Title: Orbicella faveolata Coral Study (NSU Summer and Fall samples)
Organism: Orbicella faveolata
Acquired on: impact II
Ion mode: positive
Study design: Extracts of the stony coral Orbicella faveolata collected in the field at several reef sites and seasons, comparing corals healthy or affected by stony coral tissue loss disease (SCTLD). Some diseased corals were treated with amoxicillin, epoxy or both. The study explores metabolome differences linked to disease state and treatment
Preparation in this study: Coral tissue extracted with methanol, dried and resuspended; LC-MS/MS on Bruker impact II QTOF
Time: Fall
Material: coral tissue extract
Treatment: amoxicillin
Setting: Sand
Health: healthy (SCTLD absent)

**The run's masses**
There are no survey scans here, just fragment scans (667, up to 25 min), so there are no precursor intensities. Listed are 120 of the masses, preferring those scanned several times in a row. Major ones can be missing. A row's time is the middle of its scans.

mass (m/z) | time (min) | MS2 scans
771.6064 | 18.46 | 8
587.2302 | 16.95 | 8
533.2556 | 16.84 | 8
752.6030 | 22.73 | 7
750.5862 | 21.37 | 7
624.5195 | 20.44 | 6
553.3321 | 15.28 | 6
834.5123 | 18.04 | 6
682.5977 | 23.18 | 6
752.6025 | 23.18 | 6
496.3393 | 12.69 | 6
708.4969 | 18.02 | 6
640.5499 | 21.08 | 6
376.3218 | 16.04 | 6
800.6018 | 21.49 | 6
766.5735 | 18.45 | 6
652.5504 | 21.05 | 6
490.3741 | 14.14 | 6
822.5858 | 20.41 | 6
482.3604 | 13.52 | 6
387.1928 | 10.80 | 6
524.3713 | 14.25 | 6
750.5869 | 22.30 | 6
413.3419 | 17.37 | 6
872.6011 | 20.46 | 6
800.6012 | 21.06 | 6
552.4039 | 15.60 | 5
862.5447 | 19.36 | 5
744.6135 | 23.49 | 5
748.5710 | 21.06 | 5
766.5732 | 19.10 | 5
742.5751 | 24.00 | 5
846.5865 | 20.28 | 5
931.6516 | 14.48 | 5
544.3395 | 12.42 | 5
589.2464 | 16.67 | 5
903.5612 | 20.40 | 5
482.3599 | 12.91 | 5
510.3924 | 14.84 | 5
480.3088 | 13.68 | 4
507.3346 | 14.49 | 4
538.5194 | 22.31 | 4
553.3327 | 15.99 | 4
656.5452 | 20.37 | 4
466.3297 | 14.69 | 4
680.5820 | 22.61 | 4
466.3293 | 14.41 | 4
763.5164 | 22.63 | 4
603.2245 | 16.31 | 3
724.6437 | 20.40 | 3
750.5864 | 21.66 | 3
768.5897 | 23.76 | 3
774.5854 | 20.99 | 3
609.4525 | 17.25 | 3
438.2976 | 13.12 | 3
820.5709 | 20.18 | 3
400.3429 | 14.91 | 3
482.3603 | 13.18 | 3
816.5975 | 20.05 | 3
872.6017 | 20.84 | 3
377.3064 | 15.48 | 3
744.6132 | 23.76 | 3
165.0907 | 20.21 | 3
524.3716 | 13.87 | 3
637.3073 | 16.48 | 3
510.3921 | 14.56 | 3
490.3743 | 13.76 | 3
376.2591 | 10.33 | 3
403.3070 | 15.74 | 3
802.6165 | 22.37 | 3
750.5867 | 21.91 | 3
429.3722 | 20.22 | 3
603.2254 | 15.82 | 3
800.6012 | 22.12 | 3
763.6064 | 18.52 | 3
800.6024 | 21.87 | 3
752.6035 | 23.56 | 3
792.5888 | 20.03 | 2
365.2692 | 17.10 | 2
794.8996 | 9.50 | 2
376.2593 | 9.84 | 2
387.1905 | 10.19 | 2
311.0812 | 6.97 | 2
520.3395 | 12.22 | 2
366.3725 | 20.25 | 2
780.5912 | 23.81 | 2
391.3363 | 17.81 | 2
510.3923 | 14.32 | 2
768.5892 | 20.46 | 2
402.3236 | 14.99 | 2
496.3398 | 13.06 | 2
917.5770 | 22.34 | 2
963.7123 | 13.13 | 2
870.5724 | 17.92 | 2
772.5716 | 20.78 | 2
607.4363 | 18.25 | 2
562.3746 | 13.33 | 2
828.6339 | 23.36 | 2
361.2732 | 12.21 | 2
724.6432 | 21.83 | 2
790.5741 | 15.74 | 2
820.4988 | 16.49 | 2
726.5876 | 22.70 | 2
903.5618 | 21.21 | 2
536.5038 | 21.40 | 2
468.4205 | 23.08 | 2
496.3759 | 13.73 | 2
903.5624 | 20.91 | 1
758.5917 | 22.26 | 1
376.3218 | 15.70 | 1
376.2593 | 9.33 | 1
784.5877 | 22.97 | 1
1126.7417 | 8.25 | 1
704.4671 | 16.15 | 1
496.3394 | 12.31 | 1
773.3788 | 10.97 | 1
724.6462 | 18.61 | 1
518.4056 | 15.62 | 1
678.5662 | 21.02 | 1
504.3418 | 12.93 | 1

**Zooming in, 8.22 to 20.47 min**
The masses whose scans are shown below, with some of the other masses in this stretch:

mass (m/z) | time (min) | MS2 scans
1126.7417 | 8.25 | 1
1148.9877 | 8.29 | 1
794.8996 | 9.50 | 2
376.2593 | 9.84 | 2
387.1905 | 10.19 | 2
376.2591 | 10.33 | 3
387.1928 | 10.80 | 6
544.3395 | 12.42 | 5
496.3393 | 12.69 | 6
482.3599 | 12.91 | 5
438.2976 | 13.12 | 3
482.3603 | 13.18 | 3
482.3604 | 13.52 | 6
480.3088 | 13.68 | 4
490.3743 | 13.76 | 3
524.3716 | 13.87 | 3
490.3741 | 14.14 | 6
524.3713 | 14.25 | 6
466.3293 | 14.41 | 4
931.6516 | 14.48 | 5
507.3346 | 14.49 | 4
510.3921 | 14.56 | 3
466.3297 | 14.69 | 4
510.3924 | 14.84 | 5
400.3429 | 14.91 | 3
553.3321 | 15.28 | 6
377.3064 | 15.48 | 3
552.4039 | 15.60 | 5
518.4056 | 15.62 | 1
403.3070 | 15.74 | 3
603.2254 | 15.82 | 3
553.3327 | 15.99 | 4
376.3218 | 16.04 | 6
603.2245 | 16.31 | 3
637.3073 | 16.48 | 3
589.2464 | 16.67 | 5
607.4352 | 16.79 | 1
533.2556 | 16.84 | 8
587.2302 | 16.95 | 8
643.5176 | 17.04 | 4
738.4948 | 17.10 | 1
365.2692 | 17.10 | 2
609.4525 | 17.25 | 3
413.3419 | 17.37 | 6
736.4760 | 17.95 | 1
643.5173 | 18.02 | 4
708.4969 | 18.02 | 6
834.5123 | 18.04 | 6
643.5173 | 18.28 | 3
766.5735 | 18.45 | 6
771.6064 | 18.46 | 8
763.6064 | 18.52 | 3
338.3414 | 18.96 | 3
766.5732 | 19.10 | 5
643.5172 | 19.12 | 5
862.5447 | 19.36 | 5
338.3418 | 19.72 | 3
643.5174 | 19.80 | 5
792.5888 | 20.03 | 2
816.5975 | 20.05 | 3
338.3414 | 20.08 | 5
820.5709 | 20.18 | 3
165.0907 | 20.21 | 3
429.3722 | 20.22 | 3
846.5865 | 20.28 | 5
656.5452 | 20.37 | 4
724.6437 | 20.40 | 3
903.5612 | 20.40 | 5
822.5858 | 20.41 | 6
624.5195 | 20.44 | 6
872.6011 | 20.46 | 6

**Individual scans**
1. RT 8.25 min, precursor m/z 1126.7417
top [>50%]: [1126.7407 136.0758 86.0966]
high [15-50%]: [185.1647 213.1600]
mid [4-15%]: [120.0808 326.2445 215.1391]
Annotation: Small ions: 120.0808 C8H10N+, 86.0966 C5H12N+. No confident formula. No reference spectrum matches.

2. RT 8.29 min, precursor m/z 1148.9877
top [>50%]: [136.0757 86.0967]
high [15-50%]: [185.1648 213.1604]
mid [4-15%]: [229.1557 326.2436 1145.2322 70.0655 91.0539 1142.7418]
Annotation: Small ions: 91.0539 C7H7+, 86.0967 C5H12N+, 70.0655 C4H8N+. No confident formula. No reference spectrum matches.

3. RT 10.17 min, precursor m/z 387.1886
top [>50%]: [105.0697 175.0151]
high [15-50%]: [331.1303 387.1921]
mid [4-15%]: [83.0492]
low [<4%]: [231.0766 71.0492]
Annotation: Tentative composition C21H27N2O5+.
Ranked candidates for C21H26N2O5 [M+H]+: COc1cc(C(=O)N(CCCC(=O)O)C(=O)C(C)C(C)C)c2ccccc2n1 (20%) | other (80%)
Fragment ions: 83.0492 = C5H7O+ | 105.0697 = C8H9+ | 331.1303 = C17H19N2O5+ loss of C4H8 | 387.1921 = precursor

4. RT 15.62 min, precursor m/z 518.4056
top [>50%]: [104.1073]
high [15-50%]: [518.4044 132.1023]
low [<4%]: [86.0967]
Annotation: [M+H]+ of C28H55NO7; a weak lead is LDGCC 18:0, CCCCCCCCCCCCCCCCCC(=O)OCC(O)COC(OCC[N+](C)(C)C)C(=O)[O-] or something close to it.
Fragment ions: 104.1073 = C5H14NO+ | 132.1023 = C6H14NO2+ | 518.4044 = precursor

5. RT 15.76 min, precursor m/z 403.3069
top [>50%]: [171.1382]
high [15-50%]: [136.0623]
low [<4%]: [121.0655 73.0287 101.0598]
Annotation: Ranked ion formulas (unconfirmed): C23H39N4O2+, score 0.35. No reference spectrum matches.

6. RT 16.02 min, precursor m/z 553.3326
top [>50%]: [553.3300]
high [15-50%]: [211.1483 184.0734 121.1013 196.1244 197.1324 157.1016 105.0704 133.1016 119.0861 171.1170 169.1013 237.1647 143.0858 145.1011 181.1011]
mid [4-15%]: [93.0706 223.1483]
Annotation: Small ions: 171.1170 C13H15+, 169.1013 C13H13+, 157.1016 C12H13+, 145.1011 C11H13+, 143.0858 C11H11+, 133.1016 C10H13+, 121.1013 C9H13+, 119.0861 C9H11+, 105.0704 C8H9+, 93.0706 C7H9+. Ranked ion formulas (unconfirmed): C37H45O4+, score 0.11. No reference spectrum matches.

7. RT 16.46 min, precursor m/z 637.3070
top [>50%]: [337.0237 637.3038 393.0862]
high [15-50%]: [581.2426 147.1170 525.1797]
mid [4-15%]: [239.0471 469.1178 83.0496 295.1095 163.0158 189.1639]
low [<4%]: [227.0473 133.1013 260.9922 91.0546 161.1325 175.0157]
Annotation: Tentatively CC(C)(C)c1ccc(OP2(=O)OCC3(CO2)COP(=O)(Oc2ccc(C(C)(C)C)cc2C(C)(C)C)OC3)c(C(C)(C)C)c1 (C33H50O8P2, [M+H]+).
Ranked candidates for C33H50O8P2 [M+H]+: CC(C)(C)c1ccc(OP2(=O)OCC3(CO2)COP(=O)(Oc2ccc(C(C)(C)C)cc2C(C)(C)C)OC3)c(C(C)(C)C)c1 (63%) | other (37%)
Fragment ions: 83.0496 = C5H7O+ | 147.1170 = C11H15+ | 163.0158 = C5H8O4P+ | 189.1639 = C14H21+ | 239.0471 = C11H12O4P+ | 295.1095 = C15H20O4P+ | 337.0237 = C11H15O8P2+ | 393.0862 = C15H23O8P2+ | 469.1178 = C21H27O8P2+ | 525.1797 = C25H35O8P2+ | 581.2426 = C29H43O8P2+ loss of C4H8 | 637.3038 = precursor

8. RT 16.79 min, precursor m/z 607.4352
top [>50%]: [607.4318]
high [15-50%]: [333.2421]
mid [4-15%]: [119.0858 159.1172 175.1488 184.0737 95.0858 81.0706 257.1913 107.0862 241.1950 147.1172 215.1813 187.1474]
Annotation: Small ions: 159.1172 C12H15+, 147.1172 C11H15+, 119.0858 C9H11+, 107.0862 C8H11+, 95.0858 C7H11+, 81.0706 C6H9+. Ranked ion formulas (unconfirmed): C39H59O5+, score 0.41. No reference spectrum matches.

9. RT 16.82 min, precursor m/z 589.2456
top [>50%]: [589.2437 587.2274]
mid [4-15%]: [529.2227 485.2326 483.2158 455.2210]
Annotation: Tentative composition C35H33N4O5+.

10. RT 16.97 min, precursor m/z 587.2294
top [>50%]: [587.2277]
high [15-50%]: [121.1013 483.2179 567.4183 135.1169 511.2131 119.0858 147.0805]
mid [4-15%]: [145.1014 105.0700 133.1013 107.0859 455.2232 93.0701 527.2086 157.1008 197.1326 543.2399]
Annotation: Tentative composition C35H31N4O5+. A better scan would help confirm this.
Ranked candidates for C35H30N4O5 [M+H]+: C=CC1=C(C)c2cc3[nH]c(c(C=CC(=O)O)c3C)c3c4nc(cc5[nH]c(cc1n2)c(C)c5C=C)C(C)=C4C(=O)C3C(=O)OC (23%) | other (77%)
Fragment ions: 93.0701 = C7H9+ | 105.0700 = C8H9+ | 107.0859 = C8H11+ | 119.0858 = C9H11+ | 121.1013 = C9H13+ | 133.1013 = C10H13+ | 135.1169 = C10H15+ | 145.1014 = C11H13+ | 147.0805 = C10H11O+ | 157.1008 = C12H13+ | 197.1326 = C15H17+ | 511.2131 = C33H27N4O2+ loss of C2H4O3 | 527.2086 = C33H27N4O3+ loss of C2H4O2 | 543.2399 = C34H31N4O3+ loss of CO2 | 587.2277 = precursor

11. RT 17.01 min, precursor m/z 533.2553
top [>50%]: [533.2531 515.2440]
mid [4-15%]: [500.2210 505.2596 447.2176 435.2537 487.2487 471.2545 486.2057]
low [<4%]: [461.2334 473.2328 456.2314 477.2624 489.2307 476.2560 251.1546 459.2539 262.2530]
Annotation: Likely formula C33H32N4O3 ([M+H]+, ion C33H33N4O3+). Class: Tetrapyrroles and derivatives.
Fragment ions: 435.2537 = C29H31N4+ loss of C4H2O3 | 447.2176 = C29H27N4O+ loss of C4H6O2 | 461.2334 = C30H29N4O+ loss of C3H4O2 | 471.2545 = C32H31N4+ loss of CH2O3 | 487.2487 = C32H31N4O+ loss of CH2O2 | 500.2210 = C32H28N4O2+• | 505.2596 = C32H33N4O2+ loss of CO | 515.2440 = C33H31N4O2+ loss of H2O | 533.2531 = precursor

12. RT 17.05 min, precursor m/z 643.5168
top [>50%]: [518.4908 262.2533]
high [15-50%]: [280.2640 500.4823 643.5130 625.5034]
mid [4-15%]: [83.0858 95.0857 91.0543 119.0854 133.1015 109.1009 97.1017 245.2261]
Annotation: Likely formula C36H71N2O5P ([M+H]+, ion C36H72N2O5P+).
Ranked candidates for C36H71N2O5P [M+H]+: CCCCCCCCCC=CCCC=CC(O)C(COP(=O)(O)CCN)NC(=O)CCCCCCCCCCCCCCC (57%) | other (43%)
Fragment ions: 83.0858 = C6H11+ | 91.0543 = C7H7+ | 95.0857 = C7H11+ | 97.1017 = C7H13+ | 109.1009 = C8H13+ | 119.0854 = C9H11+ | 133.1015 = C10H13+ | 245.2261 = C18H29+ | 262.2533 = C18H32N+ | 280.2640 = C18H34NO+ | 500.4823 = C34H62NO+ | 518.4908 = C34H64NO2+ | 625.5034 = C36H70N2O4P+ loss of H2O | 643.5130 = precursor

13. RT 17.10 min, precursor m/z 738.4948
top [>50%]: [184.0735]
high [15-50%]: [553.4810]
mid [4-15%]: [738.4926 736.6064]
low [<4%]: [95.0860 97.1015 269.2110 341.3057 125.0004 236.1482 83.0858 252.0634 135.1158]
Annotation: Ranked ion formulas (unconfirmed): C44H68NO8+, score 0.14. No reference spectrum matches.

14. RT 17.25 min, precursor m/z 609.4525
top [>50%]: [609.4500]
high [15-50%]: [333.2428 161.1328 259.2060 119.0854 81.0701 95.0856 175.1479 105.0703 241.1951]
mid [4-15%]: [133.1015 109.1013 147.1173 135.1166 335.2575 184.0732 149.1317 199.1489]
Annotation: Tentative composition C39H61O5+.
Fragment ions: 81.0701 = C6H9+ | 95.0856 = C7H11+ | 105.0703 = C8H9+ | 109.1013 = C8H13+ | 119.0854 = C9H11+ | 133.1015 = C10H13+ | 135.1166 = C10H15+ | 147.1173 = C11H15+ | 149.1317 = C11H17+ | 161.1328 = C12H17+ | 175.1479 = C13H19+ | 199.1489 = C15H19+ | 241.1951 = C18H25+ | 259.2060 = C18H27O+ | 333.2428 = C21H33O3+ | 335.2575 = C21H35O3+ | 609.4500 = precursor

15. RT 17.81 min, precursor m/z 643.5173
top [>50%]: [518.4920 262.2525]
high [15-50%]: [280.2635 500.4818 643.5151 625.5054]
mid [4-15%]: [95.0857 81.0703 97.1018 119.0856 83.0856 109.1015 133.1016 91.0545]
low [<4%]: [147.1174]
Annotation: Likely formula C36H71N2O5P ([M+H]+, ion C36H72N2O5P+).
Ranked candidates for C36H71N2O5P [M+H]+: CCCCCCCCCC=CCCC=CC(O)C(COP(=O)(O)CCN)NC(=O)CCCCCCCCCCCCCCC (57%) | other (43%)
Fragment ions: 81.0703 = C6H9+ | 83.0856 = C6H11+ | 91.0545 = C7H7+ | 95.0857 = C7H11+ | 97.1018 = C7H13+ | 109.1015 = C8H13+ | 119.0856 = C9H11+ | 133.1016 = C10H13+ | 262.2525 = C18H32N+ | 280.2635 = C18H34NO+ | 500.4818 = C34H62NO+ | 518.4920 = C34H64NO2+ | 625.5054 = C36H70N2O4P+ loss of H2O | 643.5151 = precursor

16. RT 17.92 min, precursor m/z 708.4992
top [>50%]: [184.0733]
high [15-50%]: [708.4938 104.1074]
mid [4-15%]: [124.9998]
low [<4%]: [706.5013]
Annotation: Tentatively the lipid LPC 32:6 (C40H70NO7P, [M+H]+).
Fragment ions: 104.1074 = C5H14NO+ | 124.9998 = C2H6O4P+ | 184.0733 = C5H15NO4P+ | 708.4938 = precursor

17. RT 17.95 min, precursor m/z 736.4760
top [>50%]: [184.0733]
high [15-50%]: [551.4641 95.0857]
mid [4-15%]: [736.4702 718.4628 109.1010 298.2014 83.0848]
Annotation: Ranked ion formulas (unconfirmed): C37H71NO11P+, score 0.62; C42H67NNaO8+, score 0.11. The first would be C37H70NO11P as [M+H]+. Assuming C37H71NO11P+: fragments: 718.4628 C37H69NO10P+, 551.4641 C34H63O5+, 298.2014 C16H28NO4+, 184.0733 C5H15NO4P+, 109.1010 C8H13+, 95.0857 C7H11+, 83.0848 C6H11+. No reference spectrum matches.

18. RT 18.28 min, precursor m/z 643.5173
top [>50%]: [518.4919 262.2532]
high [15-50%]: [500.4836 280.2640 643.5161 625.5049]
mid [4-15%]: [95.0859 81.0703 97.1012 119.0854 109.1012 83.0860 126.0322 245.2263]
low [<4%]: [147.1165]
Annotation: Likely formula C36H71N2O5P ([M+H]+, ion C36H72N2O5P+).
Ranked candidates for C36H71N2O5P [M+H]+: CCCCCCCCCC=CCCC=CC(O)C(COP(=O)(O)CCN)NC(=O)CCCCCCCCCCCCCCC (57%) | other (43%)
Fragment ions: 81.0703 = C6H9+ | 83.0860 = C6H11+ | 95.0859 = C7H11+ | 97.1012 = C7H13+ | 109.1012 = C8H13+ | 119.0854 = C9H11+ | 126.0322 = C2H9NO3P+ | 245.2263 = C18H29+ | 262.2532 = C18H32N+ | 280.2640 = C18H34NO+ | 500.4836 = C34H62NO+ | 518.4919 = C34H64NO2+ | 625.5049 = C36H70N2O4P+ loss of H2O | 643.5161 = precursor

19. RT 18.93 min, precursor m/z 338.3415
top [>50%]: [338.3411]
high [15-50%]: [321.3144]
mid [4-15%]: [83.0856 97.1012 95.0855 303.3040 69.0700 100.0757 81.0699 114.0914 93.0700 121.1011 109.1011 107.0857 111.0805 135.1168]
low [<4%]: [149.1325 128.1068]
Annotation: Likely formula C22H43NO ([M+H]+, ion C22H44NO+). Class: Fatty Acyls.
Fragment ions: 69.0700 = C5H9+ | 81.0699 = C6H9+ | 83.0856 = C6H11+ | 93.0700 = C7H9+ | 95.0855 = C7H11+ | 97.1012 = C7H13+ | 100.0757 = C5H10NO+ | 107.0857 = C8H11+ | 109.1011 = C8H13+ | 111.0805 = C7H11O+ | 114.0914 = C6H12NO+ | 121.1011 = C9H13+ | 128.1068 = C7H14NO+ | 135.1168 = C10H15+ | 149.1325 = C11H17+ | 303.3040 = C22H39+ loss of H2O + NH3 | 321.3144 = C22H41O+ loss of NH3 | 338.3411 = precursor

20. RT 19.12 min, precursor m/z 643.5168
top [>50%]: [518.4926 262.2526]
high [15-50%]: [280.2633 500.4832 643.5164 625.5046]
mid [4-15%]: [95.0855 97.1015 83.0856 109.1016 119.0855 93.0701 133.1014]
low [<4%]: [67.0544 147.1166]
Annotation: Likely formula C36H71N2O5P ([M+H]+, ion C36H72N2O5P+).
Ranked candidates for C36H71N2O5P [M+H]+: CCCCCCCCCC=CCCC=CC(O)C(COP(=O)(O)CCN)NC(=O)CCCCCCCCCCCCCCC (57%) | other (43%)
Fragment ions: 83.0856 = C6H11+ | 93.0701 = C7H9+ | 95.0855 = C7H11+ | 97.1015 = C7H13+ | 109.1016 = C8H13+ | 119.0855 = C9H11+ | 133.1014 = C10H13+ | 262.2526 = C18H32N+ | 280.2633 = C18H34NO+ | 500.4832 = C34H62NO+ | 518.4926 = C34H64NO2+ | 625.5046 = C36H70N2O4P+ loss of H2O | 643.5164 = precursor

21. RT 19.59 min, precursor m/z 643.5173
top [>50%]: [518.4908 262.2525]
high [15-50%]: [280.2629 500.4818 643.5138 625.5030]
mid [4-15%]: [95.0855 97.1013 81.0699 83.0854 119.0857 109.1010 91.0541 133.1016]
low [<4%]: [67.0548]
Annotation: Likely formula C36H71N2O5P ([M+H]+, ion C36H72N2O5P+).
Ranked candidates for C36H71N2O5P [M+H]+: CCCCCCCCCC=CCCC=CC(O)C(COP(=O)(O)CCN)NC(=O)CCCCCCCCCCCCCCC (57%) | other (43%)
Fragment ions: 81.0699 = C6H9+ | 83.0854 = C6H11+ | 91.0541 = C7H7+ | 95.0855 = C7H11+ | 97.1013 = C7H13+ | 109.1010 = C8H13+ | 119.0857 = C9H11+ | 133.1016 = C10H13+ | 262.2525 = C18H32N+ | 280.2629 = C18H34NO+ | 500.4818 = C34H62NO+ | 518.4908 = C34H64NO2+ | 643.5138 = precursor

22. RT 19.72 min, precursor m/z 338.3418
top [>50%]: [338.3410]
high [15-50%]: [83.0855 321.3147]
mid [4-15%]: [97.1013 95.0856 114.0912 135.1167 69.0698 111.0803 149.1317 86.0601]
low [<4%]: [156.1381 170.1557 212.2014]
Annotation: Tentatively the lipid FA 22:1 amide (C22H43NO, [M+H]+).
Fragment ions: 69.0698 = C5H9+ | 83.0855 = C6H11+ | 86.0601 = C4H8NO+ | 95.0856 = C7H11+ | 97.1013 = C7H13+ | 111.0803 = C7H11O+ | 114.0912 = C6H12NO+ | 135.1167 = C10H15+ | 149.1317 = C11H17+ | 156.1381 = C9H18NO+ | 212.2014 = C13H26NO+ | 321.3147 = C22H41O+ loss of NH3 | 338.3410 = precursor

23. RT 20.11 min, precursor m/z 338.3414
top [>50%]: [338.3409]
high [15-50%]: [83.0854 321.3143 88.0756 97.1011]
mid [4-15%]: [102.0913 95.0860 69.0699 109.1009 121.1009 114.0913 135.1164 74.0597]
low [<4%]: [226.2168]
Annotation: Tentatively the lipid FA 22:1 amide (C22H43NO, [M+H]+).
Fragment ions: 69.0699 = C5H9+ | 74.0597 = C3H8NO+ | 83.0854 = C6H11+ | 88.0756 = C4H10NO+ | 95.0860 = C7H11+ | 97.1011 = C7H13+ | 102.0913 = C5H12NO+ | 109.1009 = C8H13+ | 114.0913 = C6H12NO+ | 121.1009 = C9H13+ | 135.1164 = C10H15+ | 226.2168 = C14H28NO+ | 321.3143 = C22H41O+ loss of NH3 | 338.3409 = precursor

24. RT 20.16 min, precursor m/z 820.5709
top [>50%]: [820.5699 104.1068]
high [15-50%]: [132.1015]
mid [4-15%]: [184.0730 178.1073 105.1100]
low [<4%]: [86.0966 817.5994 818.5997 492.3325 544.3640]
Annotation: Tentative composition C50H78NO8+.
Fragment ions: 104.1068 = C5H14NO+ | 132.1015 = C6H14NO2+ | 178.1073 = C7H16NO4+ | 820.5699 = precursor

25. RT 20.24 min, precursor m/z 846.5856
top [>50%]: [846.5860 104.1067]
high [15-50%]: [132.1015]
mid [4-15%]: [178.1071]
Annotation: Tentative composition C52H80NO8+.
Fragment ions: 104.1067 = C5H14NO+ | 132.1015 = C6H14NO2+ | 178.1071 = C7H16NO4+ | 846.5860 = precursor

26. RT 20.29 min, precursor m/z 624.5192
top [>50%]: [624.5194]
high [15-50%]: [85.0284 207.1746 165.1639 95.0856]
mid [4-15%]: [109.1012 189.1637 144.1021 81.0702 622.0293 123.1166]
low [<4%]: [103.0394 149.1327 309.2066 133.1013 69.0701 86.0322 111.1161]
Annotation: Ranked ion formulas (unconfirmed): C37H70NO6+, score 0.76. Assuming C37H70NO6+: fragments: 309.2066 C18H29O4+, 207.1746 C14H23O+, 189.1637 C14H21+, 165.1639 C12H21+, 149.1327 C11H17+, 133.1013 C10H13+, 123.1166 C9H15+, 109.1012 C8H13+, 103.0394 C4H7O3+, 95.0856 C7H11+, 85.0284 C4H5O2+, 81.0702 C6H9+, 69.0701 C5H9+. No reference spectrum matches.

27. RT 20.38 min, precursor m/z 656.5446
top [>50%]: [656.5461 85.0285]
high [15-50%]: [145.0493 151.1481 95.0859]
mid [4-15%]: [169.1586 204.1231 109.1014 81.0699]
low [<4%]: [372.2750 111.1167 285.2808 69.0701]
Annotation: Small ions: 151.1481 C11H19+, 109.1014 C8H13+, 95.0859 C7H11+, 85.0285 C4H5O2+, 81.0699 C6H9+. No confident formula. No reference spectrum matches.

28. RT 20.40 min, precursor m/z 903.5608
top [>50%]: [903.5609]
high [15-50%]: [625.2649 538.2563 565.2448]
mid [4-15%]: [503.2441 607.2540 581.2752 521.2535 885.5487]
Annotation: [M+H]+ of C55H74N4O7; a weak lead is C=Cc1c(C)c2cc3nc(c4c5nc(cc6[nH]c(cc1[nH]2)c(C)c6CC)C(C)=C5C(=O)OC4(O)C(=O)OC)C(CCC(=O)OCC=C(C)CCCC(C)CCCC(C)CCCC(C)C)C3C or something close to it. Class: Tetrapyrroles and derivatives.
Fragment ions: 565.2448 = C33H33N4O5+ | 581.2752 = C34H37N4O5+ | 607.2540 = C35H35N4O6+ | 625.2649 = C35H37N4O7+ | 885.5487 = C55H73N4O6+ loss of H2O | 903.5609 = precursor

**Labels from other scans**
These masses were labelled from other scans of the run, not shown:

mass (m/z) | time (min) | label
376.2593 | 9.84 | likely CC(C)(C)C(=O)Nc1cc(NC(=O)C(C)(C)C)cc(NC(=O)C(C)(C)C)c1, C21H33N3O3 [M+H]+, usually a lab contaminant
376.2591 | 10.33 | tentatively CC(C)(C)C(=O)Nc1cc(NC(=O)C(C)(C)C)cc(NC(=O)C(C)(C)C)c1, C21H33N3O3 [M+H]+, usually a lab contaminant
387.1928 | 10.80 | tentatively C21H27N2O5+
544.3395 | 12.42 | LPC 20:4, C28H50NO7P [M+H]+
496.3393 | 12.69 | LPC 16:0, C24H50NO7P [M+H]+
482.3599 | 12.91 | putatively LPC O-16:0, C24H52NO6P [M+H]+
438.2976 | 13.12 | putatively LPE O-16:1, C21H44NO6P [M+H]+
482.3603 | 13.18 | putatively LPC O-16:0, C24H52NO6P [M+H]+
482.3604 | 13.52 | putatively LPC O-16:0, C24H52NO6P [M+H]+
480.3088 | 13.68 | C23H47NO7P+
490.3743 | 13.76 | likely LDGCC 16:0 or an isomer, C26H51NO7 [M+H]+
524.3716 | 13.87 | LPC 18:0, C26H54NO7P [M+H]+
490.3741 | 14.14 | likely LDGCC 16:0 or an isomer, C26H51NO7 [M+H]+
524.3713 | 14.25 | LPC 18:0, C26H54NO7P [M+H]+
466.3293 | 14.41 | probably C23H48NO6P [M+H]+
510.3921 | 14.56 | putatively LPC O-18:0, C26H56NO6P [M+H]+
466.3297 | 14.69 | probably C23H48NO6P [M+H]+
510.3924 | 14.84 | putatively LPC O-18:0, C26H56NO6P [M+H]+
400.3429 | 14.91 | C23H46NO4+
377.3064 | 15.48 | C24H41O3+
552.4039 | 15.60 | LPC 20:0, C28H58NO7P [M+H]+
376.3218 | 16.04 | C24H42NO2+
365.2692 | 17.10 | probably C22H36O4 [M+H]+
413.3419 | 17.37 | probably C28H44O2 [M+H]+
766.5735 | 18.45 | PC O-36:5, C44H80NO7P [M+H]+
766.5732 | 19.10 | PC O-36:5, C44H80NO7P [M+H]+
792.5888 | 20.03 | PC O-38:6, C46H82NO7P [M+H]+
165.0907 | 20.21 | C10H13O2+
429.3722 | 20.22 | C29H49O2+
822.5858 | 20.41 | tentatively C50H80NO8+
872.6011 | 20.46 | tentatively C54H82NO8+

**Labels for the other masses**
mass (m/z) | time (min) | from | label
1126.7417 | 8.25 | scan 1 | unlabelled
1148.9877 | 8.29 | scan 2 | unlabelled
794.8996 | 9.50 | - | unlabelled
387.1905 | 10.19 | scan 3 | tentatively C21H27N2O5+
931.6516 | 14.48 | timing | probably [2M+H]+ of the molecule that gives 466.3293 (C23H48NO6P)
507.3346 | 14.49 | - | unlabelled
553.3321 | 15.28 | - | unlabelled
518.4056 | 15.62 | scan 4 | tentatively LDGCC 18:0 or an isomer, C28H55NO7 [M+H]+
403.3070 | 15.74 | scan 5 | unlabelled
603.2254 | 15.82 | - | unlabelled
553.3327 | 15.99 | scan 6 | unlabelled
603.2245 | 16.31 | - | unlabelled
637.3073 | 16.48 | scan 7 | tentatively CC(C)(C)c1ccc(OP2(=O)OCC3(CO2)COP(=O)(Oc2ccc(C(C)(C)C)cc2C(C)(C)C)OC3)c(C(C)(C)C)c1, C33H50O8P2 [M+H]+, usually a lab contaminant
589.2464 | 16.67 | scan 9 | tentatively C35H33N4O5+
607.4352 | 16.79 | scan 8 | unlabelled
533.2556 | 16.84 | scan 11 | probably C33H32N4O3 [M+H]+
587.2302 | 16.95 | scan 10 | tentatively C35H31N4O5+
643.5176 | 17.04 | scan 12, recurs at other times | probably C36H71N2O5P [M+H]+ (perhaps background, or a peak's tail)
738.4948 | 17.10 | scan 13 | unlabelled
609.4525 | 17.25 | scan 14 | tentatively C39H61O5+
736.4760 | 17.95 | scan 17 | unlabelled
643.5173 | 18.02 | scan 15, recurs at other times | probably C36H71N2O5P [M+H]+ (perhaps background, or a peak's tail)
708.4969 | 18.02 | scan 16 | tentatively LPC 32:6, C40H70NO7P [M+H]+
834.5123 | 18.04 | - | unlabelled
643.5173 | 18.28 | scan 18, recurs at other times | probably C36H71N2O5P [M+H]+ (perhaps background, or a peak's tail)
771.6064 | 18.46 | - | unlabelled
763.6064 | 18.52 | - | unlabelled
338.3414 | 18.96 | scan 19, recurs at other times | probably C22H43NO [M+H]+ (perhaps background, or a peak's tail)
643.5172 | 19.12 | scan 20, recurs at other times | probably C36H71N2O5P [M+H]+ (perhaps background, or a peak's tail)
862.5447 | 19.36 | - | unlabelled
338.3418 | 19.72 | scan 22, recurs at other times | tentatively FA 22:1 amide, C22H43NO [M+H]+, usually a lab contaminant (perhaps background, or a peak's tail)
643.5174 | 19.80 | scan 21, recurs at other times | probably C36H71N2O5P [M+H]+ (perhaps background, or a peak's tail)
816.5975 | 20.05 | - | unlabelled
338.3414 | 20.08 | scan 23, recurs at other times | tentatively FA 22:1 amide, C22H43NO [M+H]+, usually a lab contaminant (perhaps background, or a peak's tail)
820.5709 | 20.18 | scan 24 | tentatively C50H78NO8+
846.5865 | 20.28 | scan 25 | tentatively C52H80NO8+
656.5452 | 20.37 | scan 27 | unlabelled
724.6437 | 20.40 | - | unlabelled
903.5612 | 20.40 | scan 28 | tentatively C=Cc1c(C)c2cc3nc(c4c5nc(cc6[nH]c(cc1[nH]2)c(C)c6CC)C(C)=C5C(=O)OC4(O)C(=O)OC)C(CCC(=O)OCC=C(C)CCCC(C)CCCC(C)CCCC(C)C)C3C or an isomer, C55H74N4O7 [M+H]+
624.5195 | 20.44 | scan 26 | unlabelled

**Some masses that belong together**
- At 14.41 min, 2 masses probably come from one molecule, C23H48NO6P: 466.3293 [M+H]+ and 931.6516 [2M+H]+.